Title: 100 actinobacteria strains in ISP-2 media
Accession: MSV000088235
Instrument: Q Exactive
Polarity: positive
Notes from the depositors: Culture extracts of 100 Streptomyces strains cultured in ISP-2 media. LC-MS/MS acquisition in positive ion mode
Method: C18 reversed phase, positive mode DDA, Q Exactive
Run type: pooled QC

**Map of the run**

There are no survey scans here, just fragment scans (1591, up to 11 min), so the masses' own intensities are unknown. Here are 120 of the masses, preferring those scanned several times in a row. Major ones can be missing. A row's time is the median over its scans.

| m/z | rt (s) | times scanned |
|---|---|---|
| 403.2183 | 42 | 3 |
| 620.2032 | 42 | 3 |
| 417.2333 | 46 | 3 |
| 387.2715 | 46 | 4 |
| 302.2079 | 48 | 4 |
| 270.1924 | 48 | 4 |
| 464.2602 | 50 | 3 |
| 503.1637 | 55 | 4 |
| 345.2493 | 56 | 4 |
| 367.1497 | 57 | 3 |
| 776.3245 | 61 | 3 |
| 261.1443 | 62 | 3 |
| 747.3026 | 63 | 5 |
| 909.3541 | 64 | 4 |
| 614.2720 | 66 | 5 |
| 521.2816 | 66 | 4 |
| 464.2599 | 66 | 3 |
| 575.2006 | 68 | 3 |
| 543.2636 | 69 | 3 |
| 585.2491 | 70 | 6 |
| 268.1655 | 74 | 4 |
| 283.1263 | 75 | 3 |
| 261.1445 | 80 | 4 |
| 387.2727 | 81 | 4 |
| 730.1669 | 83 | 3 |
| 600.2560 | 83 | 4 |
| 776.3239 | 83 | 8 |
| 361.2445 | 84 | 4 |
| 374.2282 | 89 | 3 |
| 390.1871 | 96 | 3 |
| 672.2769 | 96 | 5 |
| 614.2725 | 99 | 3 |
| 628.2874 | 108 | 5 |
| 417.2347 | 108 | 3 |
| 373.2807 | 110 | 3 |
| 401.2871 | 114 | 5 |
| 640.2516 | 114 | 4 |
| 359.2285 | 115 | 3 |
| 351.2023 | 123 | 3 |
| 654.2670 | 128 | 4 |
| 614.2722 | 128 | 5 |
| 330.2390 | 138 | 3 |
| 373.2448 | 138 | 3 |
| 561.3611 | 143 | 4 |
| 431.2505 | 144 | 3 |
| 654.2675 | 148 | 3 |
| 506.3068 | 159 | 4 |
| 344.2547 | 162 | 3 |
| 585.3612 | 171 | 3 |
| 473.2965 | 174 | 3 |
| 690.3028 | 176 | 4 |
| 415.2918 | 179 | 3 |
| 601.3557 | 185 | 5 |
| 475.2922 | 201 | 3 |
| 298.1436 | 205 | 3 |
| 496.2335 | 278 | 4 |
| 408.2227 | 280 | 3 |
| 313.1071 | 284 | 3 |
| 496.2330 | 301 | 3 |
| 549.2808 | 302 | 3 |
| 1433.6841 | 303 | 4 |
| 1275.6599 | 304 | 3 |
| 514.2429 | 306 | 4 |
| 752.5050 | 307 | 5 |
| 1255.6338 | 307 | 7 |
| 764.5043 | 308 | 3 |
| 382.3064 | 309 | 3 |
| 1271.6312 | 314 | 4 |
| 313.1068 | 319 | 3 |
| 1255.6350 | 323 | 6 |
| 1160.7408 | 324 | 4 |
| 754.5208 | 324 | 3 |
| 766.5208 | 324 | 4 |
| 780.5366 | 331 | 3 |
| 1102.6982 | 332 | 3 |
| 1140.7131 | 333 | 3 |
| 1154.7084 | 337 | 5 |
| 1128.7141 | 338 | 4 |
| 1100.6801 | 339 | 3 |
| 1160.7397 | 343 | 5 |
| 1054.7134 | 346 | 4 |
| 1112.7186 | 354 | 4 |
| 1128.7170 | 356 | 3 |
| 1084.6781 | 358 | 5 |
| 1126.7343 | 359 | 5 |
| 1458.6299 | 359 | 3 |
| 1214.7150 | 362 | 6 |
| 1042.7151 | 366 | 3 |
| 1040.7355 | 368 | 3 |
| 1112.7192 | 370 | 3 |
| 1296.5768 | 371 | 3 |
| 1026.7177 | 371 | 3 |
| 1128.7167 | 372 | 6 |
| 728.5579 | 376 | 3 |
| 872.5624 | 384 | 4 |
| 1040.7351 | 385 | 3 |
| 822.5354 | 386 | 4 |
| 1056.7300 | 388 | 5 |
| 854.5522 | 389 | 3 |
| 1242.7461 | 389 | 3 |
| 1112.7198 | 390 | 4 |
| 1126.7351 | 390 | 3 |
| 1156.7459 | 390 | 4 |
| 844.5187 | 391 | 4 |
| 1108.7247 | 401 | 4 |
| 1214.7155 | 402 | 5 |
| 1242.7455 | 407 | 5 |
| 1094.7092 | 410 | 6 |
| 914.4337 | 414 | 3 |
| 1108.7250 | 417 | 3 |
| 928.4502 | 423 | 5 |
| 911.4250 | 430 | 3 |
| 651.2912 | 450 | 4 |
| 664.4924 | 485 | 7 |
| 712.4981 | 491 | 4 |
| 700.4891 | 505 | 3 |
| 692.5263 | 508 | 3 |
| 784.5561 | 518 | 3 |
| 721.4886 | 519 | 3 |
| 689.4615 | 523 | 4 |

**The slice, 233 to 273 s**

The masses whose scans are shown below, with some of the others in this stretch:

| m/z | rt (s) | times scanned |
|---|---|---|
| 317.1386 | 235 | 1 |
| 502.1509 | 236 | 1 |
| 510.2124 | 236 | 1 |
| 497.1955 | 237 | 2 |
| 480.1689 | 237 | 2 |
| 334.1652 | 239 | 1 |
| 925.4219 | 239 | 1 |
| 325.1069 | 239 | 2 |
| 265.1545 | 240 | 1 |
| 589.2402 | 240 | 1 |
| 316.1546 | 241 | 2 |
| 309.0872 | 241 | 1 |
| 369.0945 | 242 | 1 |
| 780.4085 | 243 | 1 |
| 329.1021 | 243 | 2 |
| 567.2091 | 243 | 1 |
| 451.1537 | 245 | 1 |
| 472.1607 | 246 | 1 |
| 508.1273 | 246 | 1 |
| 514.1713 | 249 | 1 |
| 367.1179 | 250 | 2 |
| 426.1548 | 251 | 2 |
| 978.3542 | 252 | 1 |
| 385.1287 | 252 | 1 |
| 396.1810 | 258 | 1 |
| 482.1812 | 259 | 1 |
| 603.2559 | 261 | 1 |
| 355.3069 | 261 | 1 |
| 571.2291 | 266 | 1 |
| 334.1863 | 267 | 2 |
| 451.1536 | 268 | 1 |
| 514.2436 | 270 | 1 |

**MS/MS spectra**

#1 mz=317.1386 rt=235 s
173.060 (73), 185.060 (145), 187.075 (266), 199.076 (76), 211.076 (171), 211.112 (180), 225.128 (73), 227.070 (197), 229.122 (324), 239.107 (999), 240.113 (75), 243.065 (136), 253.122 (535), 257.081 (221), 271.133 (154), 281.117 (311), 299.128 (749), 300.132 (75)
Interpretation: Ion formula C18H21O5+; adduct and structure open.
Peaks: 173.060: C11H9O2+ (loss of C7H12O3); 185.060: C12H9O2+ (loss of C6H12O3); 187.075: C12H11O2+ (loss of C6H10O3); 199.076: C13H11O2+ (loss of C5H10O3); 211.076: C14H11O2+ (loss of C4H10O3); 211.112: C15H15O+ (loss of C3H6O4); 225.128: C16H17O+ (loss of C2H4O4); 227.070: C14H11O3+ (loss of C4H10O2); 229.122: C15H17O2+ (loss of C3H4O3); 239.107: C16H15O2+ (loss of C2H6O3); 243.065: C14H11O4+ (loss of C4H10O); 253.122: C17H17O2+ (loss of CH2O2 + H2O); 257.081: C15H13O4+ (loss of C3H8O); 271.133: C17H19O3+ (loss of CH2O2); 281.117: C18H17O3+ (loss of 2 H2O); 299.128: C18H19O4+ (loss of H2O)

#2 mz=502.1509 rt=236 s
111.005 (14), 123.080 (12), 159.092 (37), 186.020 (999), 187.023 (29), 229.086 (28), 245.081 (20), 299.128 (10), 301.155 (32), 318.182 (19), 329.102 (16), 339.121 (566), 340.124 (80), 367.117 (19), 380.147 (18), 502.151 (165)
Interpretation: C23H29NNaO8S+; most likely C23H29NO8S as [M+Na]+. No structure assigned.
Peaks: 186.020: C5H9NNaO3S+; 339.121: C18H20NaO5+ (loss of C5H9NO3S); 502.151: C23H29NNaO8S+ precursor

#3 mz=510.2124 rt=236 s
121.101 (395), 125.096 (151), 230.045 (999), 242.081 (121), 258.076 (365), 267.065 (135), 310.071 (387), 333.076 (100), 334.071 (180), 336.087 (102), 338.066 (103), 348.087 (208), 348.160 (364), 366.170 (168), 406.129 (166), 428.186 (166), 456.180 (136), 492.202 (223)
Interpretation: [M+H]+ of C28H31NO8. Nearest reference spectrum Hygrocin D, CCC1C=CC(O)C(C)OC(=O)C(C)=CC2C(=O)NC3=CC(=O)c4c(cc(C)c(O)c4C(=O)CC1)C32O; the fit is partial, so an isomer is as likely.
Peaks: 121.101: C9H13+; 230.045: C12H8NO4+; 242.081: C14H12NO3+; 258.076: C14H12NO4+; 267.065: C16H11O4+; 310.071: C17H12NO5+; 334.071: C19H12NO5+ (loss of C9H20O3); 338.066: C18H12NO6+ (loss of C10H20O2); 348.087: C20H14NO5+ (loss of C8H18O3); 348.160: C22H22NO3+ (loss of C6H10O5); 366.170: C22H24NO4+ (loss of C6H8O4); 406.129: C23H20NO6+ (loss of C5H12O2); 428.186: C27H26NO4+; 456.180: C28H26NO5+ (loss of 3 H2O); 492.202: C28H30NO7+ (loss of H2O)

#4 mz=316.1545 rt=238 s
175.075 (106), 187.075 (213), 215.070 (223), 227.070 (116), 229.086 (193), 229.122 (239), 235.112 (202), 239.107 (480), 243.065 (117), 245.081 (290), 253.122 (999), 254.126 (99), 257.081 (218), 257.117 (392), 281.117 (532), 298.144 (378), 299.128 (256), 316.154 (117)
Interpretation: Ion formula C18H22NO4+; adduct and structure open.
Peaks: 175.075: C11H11O2+ (loss of C7H11NO2); 187.075: C12H11O2+ (loss of C6H11NO2); 215.070: C13H11O3+ (loss of C5H11NO); 227.070: C14H11O3+ (loss of C4H11NO); 229.086: C14H13O3+ (loss of C4H9NO); 229.122: C15H17O2+ (loss of C3H5NO2); 235.112: C17H15O+; 239.107: C16H15O2+ (loss of C2H7NO2); 243.065: C14H11O4+ (loss of C4H11N); 245.081: C14H13O4+ (loss of C4H9N); 253.122: C17H17O2+ (loss of CH5NO2); 257.081: C15H13O4+ (loss of C3H9N); 257.117: C16H17O3+ (loss of C2H5NO); 281.117: C18H17O3+ (loss of H2O + NH3); 298.144: C18H20NO3+ (loss of H2O); 299.128: C18H19O4+ (loss of NH3); 316.154: C18H22NO4+ precursor

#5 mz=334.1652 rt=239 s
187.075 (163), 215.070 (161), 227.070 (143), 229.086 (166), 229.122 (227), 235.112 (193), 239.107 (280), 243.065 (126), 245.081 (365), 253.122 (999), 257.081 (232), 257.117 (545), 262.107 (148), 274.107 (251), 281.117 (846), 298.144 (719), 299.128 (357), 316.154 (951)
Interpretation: Ion formula C18H24NO5+; adduct and structure open.
Peaks: 187.075: C12H11O2+ (loss of C6H13NO3); 215.070: C13H11O3+ (loss of C5H13NO2); 229.086: C14H13O3+ (loss of C4H11NO2); 229.122: C15H17O2+ (loss of C3H7NO3); 235.112: C17H15O+; 239.107: C16H15O2+; 245.081: C14H13O4+ (loss of C4H11NO); 253.122: C17H17O2+; 257.081: C15H13O4+; 257.117: C16H17O3+ (loss of C2H7NO2); 262.107: C14H16NO4+ (loss of C4H8O); 274.107: C15H16NO4+ (loss of C3H8O); 281.117: C18H17O3+ (loss of 2 H2O + NH3); 298.144: C18H20NO3+ (loss of 2 H2O); 299.128: C18H19O4+ (loss of H2O + NH3); 316.154: C18H22NO4+ (loss of H2O)

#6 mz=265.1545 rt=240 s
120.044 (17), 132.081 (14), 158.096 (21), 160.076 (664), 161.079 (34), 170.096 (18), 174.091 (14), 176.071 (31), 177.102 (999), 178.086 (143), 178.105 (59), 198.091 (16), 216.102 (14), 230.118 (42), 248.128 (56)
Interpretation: C14H21N2O3+; most likely C14H20N2O3 as [M+H]+. No structure assigned.
Peaks: 160.076: C10H10NO+ (loss of C4H11NO2); 177.102: C10H13N2O+ (loss of C4H8O2); 178.086: C10H12NO2+ (loss of C4H9NO); 230.118: C14H16NO2+ (loss of H2O + NH3); 248.128: C14H18NO3+ (loss of NH3)

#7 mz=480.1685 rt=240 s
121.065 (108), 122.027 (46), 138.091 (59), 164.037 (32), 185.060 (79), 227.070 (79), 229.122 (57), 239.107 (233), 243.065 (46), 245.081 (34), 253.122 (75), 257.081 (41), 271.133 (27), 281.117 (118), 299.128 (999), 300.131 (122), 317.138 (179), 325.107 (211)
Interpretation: Comes out with scan 2, and the two masses fit one molecule, C23H29NO8S, as [M+Na]+ there and [M+H]+ here. So this ion is probably C23H30NO8S+.
Peaks: 121.065: C8H9O+; 122.027: C3H8NO2S+; 138.091: C8H12NO+; 185.060: C12H9O2+; 227.070: C14H11O3+; 229.122: C15H17O2+; 239.107: C16H15O2+; 243.065: C14H11O4+; 253.122: C17H17O2+; 257.081: C15H13O4+; 281.117: C18H17O3+ (loss of C5H13NO5S); 299.128: C18H19O4+ (loss of C5H11NO4S); 317.138: C18H21O5+ (loss of C5H9NO3S); 325.107: C19H17O5+

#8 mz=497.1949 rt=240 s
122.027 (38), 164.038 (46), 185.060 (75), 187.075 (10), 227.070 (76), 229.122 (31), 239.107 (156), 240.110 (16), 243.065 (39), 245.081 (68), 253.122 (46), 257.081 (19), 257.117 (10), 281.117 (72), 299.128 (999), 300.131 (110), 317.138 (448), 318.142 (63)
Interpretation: Elutes with scan 2, and the two masses fit one molecule, C23H29NO8S, as [M+Na]+ there and [M+NH4]+ here. So this ion is probably C23H33N2O8S+.
Peaks: 164.038: C5H10NO3S+

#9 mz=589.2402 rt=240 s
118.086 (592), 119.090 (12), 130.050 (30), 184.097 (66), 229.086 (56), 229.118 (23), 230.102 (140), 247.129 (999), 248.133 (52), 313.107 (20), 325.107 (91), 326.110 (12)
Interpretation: Fragments with one fitting formula: 118.086 C5H12NO2+. Candidate ion formulas, none certain: C29H37N2O11+, score 0.16. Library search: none.

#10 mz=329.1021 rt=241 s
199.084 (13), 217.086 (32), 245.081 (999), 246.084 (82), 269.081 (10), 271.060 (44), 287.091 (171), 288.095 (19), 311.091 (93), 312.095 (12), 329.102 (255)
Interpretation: C18H17O6+; most likely C18H16O6 as [M+H]+. No structure assigned.
Peaks: 245.081: C14H13O4+ (loss of C4H4O2); 271.060: C15H11O5+ (loss of C3H6O); 287.091: C16H15O5+ (loss of C2H2O); 311.091: C18H15O5+ (loss of H2O); 329.102: C18H17O6+ precursor

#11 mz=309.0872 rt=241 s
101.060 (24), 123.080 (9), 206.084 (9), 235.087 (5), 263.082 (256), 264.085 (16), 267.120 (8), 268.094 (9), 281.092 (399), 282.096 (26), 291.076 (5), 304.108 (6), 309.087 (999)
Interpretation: [M+H]+ of C17H12N2O4, probably Flazin, O=C(O)c1cc2c([nH]c3ccccc32)c(-c2ccc(CO)o2)n1.
Peaks: 263.082: C16H11N2O2+ (loss of CH2O2); 281.092: C16H13N2O3+ (loss of CO); 309.087: C17H13N2O4+ precursor
Structure candidates for C17H12N2O4 [M+H]+, most likely first: Flazin, O=C(O)c1cc2c([nH]c3ccccc32)c(-c2ccc(CO)o2)n1, p=0.76; other, p=0.24

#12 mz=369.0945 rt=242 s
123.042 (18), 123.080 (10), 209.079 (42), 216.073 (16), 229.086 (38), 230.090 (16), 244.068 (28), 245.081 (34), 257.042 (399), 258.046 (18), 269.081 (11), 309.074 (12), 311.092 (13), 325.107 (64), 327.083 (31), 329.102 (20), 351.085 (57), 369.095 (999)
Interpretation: C18H18NaO7+; most likely C18H18O7 as [M+Na]+. No structure assigned.
Peaks: 123.042: C5H8NaO2+; 229.086: C14H13O3+ (loss of C4H5NaO4); 245.081: C14H13O4+ (loss of C4H5NaO3); 257.042: C12H10NaO5+ (loss of C6H8O2); 327.083: C16H16NaO6+ (loss of C2H2O); 329.102: C18H17O6+ (loss of HNaO); 351.085: C18H16NaO6+ (loss of H2O); 369.095: C18H18NaO7+ precursor

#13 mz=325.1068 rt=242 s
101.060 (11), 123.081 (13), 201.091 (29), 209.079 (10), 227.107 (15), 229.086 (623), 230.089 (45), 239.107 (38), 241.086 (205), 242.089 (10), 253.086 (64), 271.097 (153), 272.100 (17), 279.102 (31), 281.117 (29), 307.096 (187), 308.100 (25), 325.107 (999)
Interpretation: Ion formula C19H17O5+; adduct and structure open.
Peaks: 201.091: C13H13O2+ (loss of C6H4O3); 229.086: C14H13O3+ (loss of C5H4O2); 239.107: C16H15O2+ (loss of C3H2O3); 241.086: C15H13O3+ (loss of C4H4O2); 253.086: C16H13O3+ (loss of C3H4O2); 271.097: C16H15O4+ (loss of C3H2O); 279.102: C18H15O3+ (loss of CH2O2); 281.117: C18H17O3+ (loss of CO2); 307.096: C19H15O4+ (loss of H2O); 325.107: C19H17O5+ precursor
Structure candidates for C19H16O5 [M+H]+, most likely first: CC=CC=CC1=CC2=CC(=O)C3(C)OC(=O)C(C(C)=O)=C3C2=CO1, p=0.05; CCc1cc(=O)oc2c1c1c(c3oc(C)cc(=O)c32)C=C(C)CO1, p=0.05; other, p=0.90

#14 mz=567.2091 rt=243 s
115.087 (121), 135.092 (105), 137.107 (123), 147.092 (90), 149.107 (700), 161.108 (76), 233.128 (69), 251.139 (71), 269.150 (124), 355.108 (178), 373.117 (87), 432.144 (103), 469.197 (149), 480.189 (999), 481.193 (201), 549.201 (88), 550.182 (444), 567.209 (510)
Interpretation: C28H31N4O9+; most likely C28H30N4O9 as [M+H]+. No structure assigned.
Peaks: 115.087: C5H11N2O+; 135.092: C8H11N2+; 137.107: C8H13N2+; 147.092: C9H11N2+; 149.107: C9H13N2+; 161.108: C10H13N2+; 233.128: C13H17N2O2+; 251.139: C13H19N2O3+; 269.150: C13H21N2O4+; 355.108: C22H15N2O3+; 432.144: C25H22NO6+ (loss of C3H9N3O3); 469.197: C25H29N2O7+ (loss of C3H2N2O2); 480.189: C26H28N2O7+•; 550.182: C28H28N3O9+ (loss of NH3); 567.209: C28H31N4O9+ precursor

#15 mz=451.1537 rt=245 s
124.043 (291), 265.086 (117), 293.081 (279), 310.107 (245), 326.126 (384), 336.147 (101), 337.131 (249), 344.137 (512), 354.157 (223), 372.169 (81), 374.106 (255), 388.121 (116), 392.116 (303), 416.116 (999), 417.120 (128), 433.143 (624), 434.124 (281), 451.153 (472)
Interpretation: C21H27N2O7S+; most likely C21H26N2O7S as [M+H]+. No structure assigned.
Peaks: 124.043: C3H10NO2S+; 310.107: C18H16NO4+; 336.147: C20H20N2O3+•; 344.137: C18H20N2O5+•; 354.157: C20H22N2O4+•; 374.106: C19H20NO5S+ (loss of C2H7NO2); 388.121: C20H22NO5S+ (loss of CH5NO2); 392.116: C19H22NO6S+ (loss of C2H5NO); 416.116: C21H22NO6S+ (loss of H2O + NH3); 433.143: C21H25N2O6S+ (loss of H2O); 451.153: C21H27N2O7S+ precursor

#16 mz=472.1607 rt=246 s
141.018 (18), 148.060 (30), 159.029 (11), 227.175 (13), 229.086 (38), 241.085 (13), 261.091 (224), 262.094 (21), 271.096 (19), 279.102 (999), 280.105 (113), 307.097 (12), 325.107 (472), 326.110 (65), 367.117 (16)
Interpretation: C24H26NO9+; most likely C24H22O9 as [M+NH4]+. No structure assigned.
Peaks: 261.091: C18H13O2+; 279.102: C18H15O3+ (loss of C6H11NO6); 325.107: C19H17O5+ (loss of C5H9NO4)
Structure candidates for C24H22O9 [M+NH4]+, most likely first: O=C(O)C1OC(Oc2cc(-c3ccccc3)c(O)c(O)c2-c2ccccc2)C(O)C(O)C1O, p=0.17; Echoside C, O=C(O)C1OC(Oc2c(-c3ccccc3)cc(O)c(-c3ccccc3)c2O)C(O)C(O)C1O, p=0.13; other, p=0.70

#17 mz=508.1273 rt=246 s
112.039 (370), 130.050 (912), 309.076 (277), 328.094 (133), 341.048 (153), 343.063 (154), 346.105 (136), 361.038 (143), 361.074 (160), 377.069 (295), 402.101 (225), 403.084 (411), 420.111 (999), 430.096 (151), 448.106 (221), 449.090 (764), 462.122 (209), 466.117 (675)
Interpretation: C23H26NO10S+; most likely C23H25NO10S as [M+H]+. No structure assigned.
Peaks: 112.039: C5H6NO2+; 130.050: C5H8NO3+; 309.076: C18H13O5+ (loss of C5H13NO5S); 328.094: C18H16O6+•; 341.048: C18H13O5S+ (loss of C5H13NO5); 343.063: C18H15O5S+ (loss of C5H11NO5); 346.105: C18H18O7+•; 361.038: C17H13O7S+ (loss of C6H13NO3); 361.074: C18H17O6S+ (loss of C5H9NO4); 377.069: C18H17O7S+ (loss of C5H9NO3); 402.101: C20H20NO6S+ (loss of C3H6O4); 403.084: C20H19O7S+ (loss of C3H7NO3); 420.111: C20H22NO7S+ (loss of C3H4O3); 430.096: C21H20NO7S+ (loss of C2H6O3); 448.106: C21H22NO8S+ (loss of C2H4O2); 449.090: C21H21O9S+ (loss of C2H5NO); 462.122: C22H24NO8S+ (loss of CH2O2); 466.117: C21H24NO9S+ (loss of C2H2O)

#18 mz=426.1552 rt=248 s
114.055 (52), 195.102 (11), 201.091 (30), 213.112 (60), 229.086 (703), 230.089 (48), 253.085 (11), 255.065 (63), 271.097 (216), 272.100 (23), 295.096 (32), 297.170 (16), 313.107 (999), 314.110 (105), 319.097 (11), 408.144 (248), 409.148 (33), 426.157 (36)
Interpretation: Tentative composition C23H24NO7+.
Peaks: 114.055: C5H8NO2+; 213.112: C11H17O4+; 229.086: C14H13O3+ (loss of C9H11NO4); 255.065: C15H11O4+ (loss of C8H13NO3); 271.097: C16H15O4+ (loss of C7H9NO3); 313.107: C18H17O5+ (loss of C5H7NO2); 408.144: C23H22NO6+ (loss of H2O); 426.157: C23H24NO7+ precursor

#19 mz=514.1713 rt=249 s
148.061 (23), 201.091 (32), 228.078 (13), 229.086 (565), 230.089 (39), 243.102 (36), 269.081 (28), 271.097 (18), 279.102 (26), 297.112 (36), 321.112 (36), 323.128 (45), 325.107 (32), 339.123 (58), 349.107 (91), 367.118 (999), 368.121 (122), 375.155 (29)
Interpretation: Ion formula C26H28NO10+; adduct and structure open.
Peaks: 229.086: C14H13O3+; 323.128: C20H19O4+ (loss of C6H9NO6); 339.123: C20H19O5+ (loss of C6H9NO5); 349.107: C21H17O5+ (loss of C5H11NO5); 367.118: C21H19O6+ (loss of C5H9NO4)

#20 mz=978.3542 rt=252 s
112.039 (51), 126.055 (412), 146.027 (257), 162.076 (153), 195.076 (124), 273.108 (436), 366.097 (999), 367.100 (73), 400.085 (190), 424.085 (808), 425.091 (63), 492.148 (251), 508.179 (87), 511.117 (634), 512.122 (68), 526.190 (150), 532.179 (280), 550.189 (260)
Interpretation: Fragments with one fitting formula: 162.076 C6H12NO4+, 126.055 C6H8NO2+, 112.039 C5H6NO2+. No formula scored well. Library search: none.

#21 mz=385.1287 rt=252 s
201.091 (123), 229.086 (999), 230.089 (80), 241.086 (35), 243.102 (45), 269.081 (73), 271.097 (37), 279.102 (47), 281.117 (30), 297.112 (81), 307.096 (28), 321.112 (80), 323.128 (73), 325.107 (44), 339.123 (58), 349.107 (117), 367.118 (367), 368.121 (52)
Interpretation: Ion formula C21H21O7+; adduct and structure open.
Peaks: 201.091: C13H13O2+ (loss of C8H8O5); 229.086: C14H13O3+ (loss of C7H8O4); 243.102: C15H15O3+ (loss of C6H6O4); 269.081: C16H13O4+ (loss of C5H8O3); 279.102: C18H15O3+ (loss of C3H6O4); 297.112: C18H17O4+ (loss of C3H4O3); 321.112: C20H17O4+ (loss of CH2O2 + H2O); 323.128: C20H19O4+ (loss of CH2O3); 325.107: C19H17O5+ (loss of C2H4O2); 339.123: C20H19O5+ (loss of CH2O2); 349.107: C21H17O5+ (loss of 2 H2O); 367.118: C21H19O6+ (loss of H2O)

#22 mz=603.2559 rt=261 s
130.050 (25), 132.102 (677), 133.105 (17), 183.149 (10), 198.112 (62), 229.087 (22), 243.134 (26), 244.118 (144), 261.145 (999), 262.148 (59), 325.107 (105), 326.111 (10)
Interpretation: Fragments with one fitting formula: 132.102 C6H14NO2+. Candidate ion formulas, none certain: C30H39N2O11+, score 0.14. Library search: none.

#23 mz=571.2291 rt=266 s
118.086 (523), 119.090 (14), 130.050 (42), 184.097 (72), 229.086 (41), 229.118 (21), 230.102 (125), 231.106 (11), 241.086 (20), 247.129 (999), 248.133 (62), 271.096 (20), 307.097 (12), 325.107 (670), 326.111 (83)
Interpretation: Candidate ion formulas, none certain: C29H35N2O10+, score 0.51. If C29H35N2O10+: assigned ions: 325.107 C19H17O5+, 247.129 C10H19N2O5+, 230.102 C10H16NO5+, 229.086 C14H13O3+, 184.097 C9H14NO3+, 130.050 C5H8NO3+, 118.086 C5H12NO2+. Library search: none.

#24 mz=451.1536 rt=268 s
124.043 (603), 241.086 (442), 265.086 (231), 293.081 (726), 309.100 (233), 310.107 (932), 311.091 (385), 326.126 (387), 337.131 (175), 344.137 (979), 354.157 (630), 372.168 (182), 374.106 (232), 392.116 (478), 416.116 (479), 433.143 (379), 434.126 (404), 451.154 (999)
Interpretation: C21H27N2O7S+; most likely C21H26N2O7S as [M+H]+. No structure assigned.
Peaks: 124.043: C3H10NO2S+; 309.100: C12H21O7S+ (loss of C9H6N2); 310.107: C18H16NO4+; 344.137: C18H20N2O5+•; 354.157: C20H22N2O4+•; 372.168: C20H24N2O5+•; 374.106: C19H20NO5S+ (loss of C2H7NO2); 392.116: C19H22NO6S+ (loss of C2H5NO); 416.116: C21H22NO6S+ (loss of H2O + NH3); 433.143: C21H25N2O6S+ (loss of H2O); 434.126: C21H24NO7S+ (loss of NH3); 451.154: C21H27N2O7S+ precursor

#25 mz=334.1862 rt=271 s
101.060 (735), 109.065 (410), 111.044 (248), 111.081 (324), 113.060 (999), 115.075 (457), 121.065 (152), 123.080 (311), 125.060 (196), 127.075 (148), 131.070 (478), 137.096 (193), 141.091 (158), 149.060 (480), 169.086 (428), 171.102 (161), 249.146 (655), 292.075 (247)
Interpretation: C15H28NO7+; most likely C15H24O7 as [M+NH4]+. No structure assigned.
Peaks: 101.060: C5H9O2+; 109.065: C7H9O+; 111.044: C6H7O2+; 111.081: C7H11O+; 113.060: C6H9O2+; 115.075: C6H11O2+; 121.065: C8H9O+; 123.080: C8H11O+; 125.060: C7H9O2+; 127.075: C7H11O2+; 131.070: C6H11O3+; 137.096: C9H13O+ (loss of C6H15NO6); 141.091: C8H13O2+ (loss of C7H15NO5); 149.060: C9H9O2+; 169.086: C9H13O3+ (loss of C6H15NO4); 171.102: C9H15O3+ (loss of C6H13NO4)

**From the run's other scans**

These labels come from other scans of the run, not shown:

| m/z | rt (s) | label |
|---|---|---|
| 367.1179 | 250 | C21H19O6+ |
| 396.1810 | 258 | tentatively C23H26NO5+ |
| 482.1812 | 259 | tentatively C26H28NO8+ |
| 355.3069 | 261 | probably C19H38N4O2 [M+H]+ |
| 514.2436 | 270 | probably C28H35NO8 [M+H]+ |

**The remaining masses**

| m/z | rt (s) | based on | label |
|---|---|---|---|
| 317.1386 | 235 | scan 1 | C18H21O5+ |
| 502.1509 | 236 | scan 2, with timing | probably [M+Na]+ of the molecule that gives 497.1955 (C23H29NO8S) |
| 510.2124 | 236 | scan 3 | tentatively Hygrocin D or an isomer, C28H31NO8 [M+H]+ |
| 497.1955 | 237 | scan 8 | probably C23H29NO8S [M+NH4]+ |
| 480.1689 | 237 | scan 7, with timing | probably [M+H]+ of the molecule that gives 497.1955 (C23H29NO8S) |
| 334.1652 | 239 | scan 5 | C18H24NO5+ |
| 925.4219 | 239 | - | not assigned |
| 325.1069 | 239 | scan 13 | C19H17O5+ |
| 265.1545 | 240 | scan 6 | probably C14H20N2O3 [M+H]+ |
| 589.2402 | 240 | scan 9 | not assigned |
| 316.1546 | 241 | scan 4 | C18H22NO4+ |
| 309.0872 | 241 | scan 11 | likely Flazin, C17H12N2O4 [M+H]+ |
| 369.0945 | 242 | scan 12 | probably C18H18O7 [M+Na]+ |
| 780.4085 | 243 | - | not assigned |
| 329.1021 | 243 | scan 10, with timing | probably [M+H-H2O]+ of the molecule that gives 369.0945 (C18H18O7) |
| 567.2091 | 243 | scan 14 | probably C28H30N4O9 [M+H]+ |
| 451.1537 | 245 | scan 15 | probably C21H26N2O7S [M+H]+ |
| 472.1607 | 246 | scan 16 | probably C24H22O9 [M+NH4]+ |
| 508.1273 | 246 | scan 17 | probably C23H25NO10S [M+H]+ |
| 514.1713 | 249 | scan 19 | C26H28NO10+ |
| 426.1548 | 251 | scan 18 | tentatively C23H24NO7+ |
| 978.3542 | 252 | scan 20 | not assigned |
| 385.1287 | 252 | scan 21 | C21H21O7+ |
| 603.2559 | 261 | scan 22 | not assigned |
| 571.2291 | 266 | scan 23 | not assigned |
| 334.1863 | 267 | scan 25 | probably C15H24O7 [M+NH4]+ |
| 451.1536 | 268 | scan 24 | probably C21H26N2O7S [M+H]+ |

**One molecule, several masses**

- At 237 s, 3 masses probably come from one molecule, C23H29NO8S: 497.1955 [M+NH4]+, 480.1689 [M+H]+ and 502.1509 [M+Na]+.
- At 242 s, 2 masses probably come from one molecule, C18H18O7: 369.0945 [M+Na]+ and 329.1021 [M+H-H2O]+.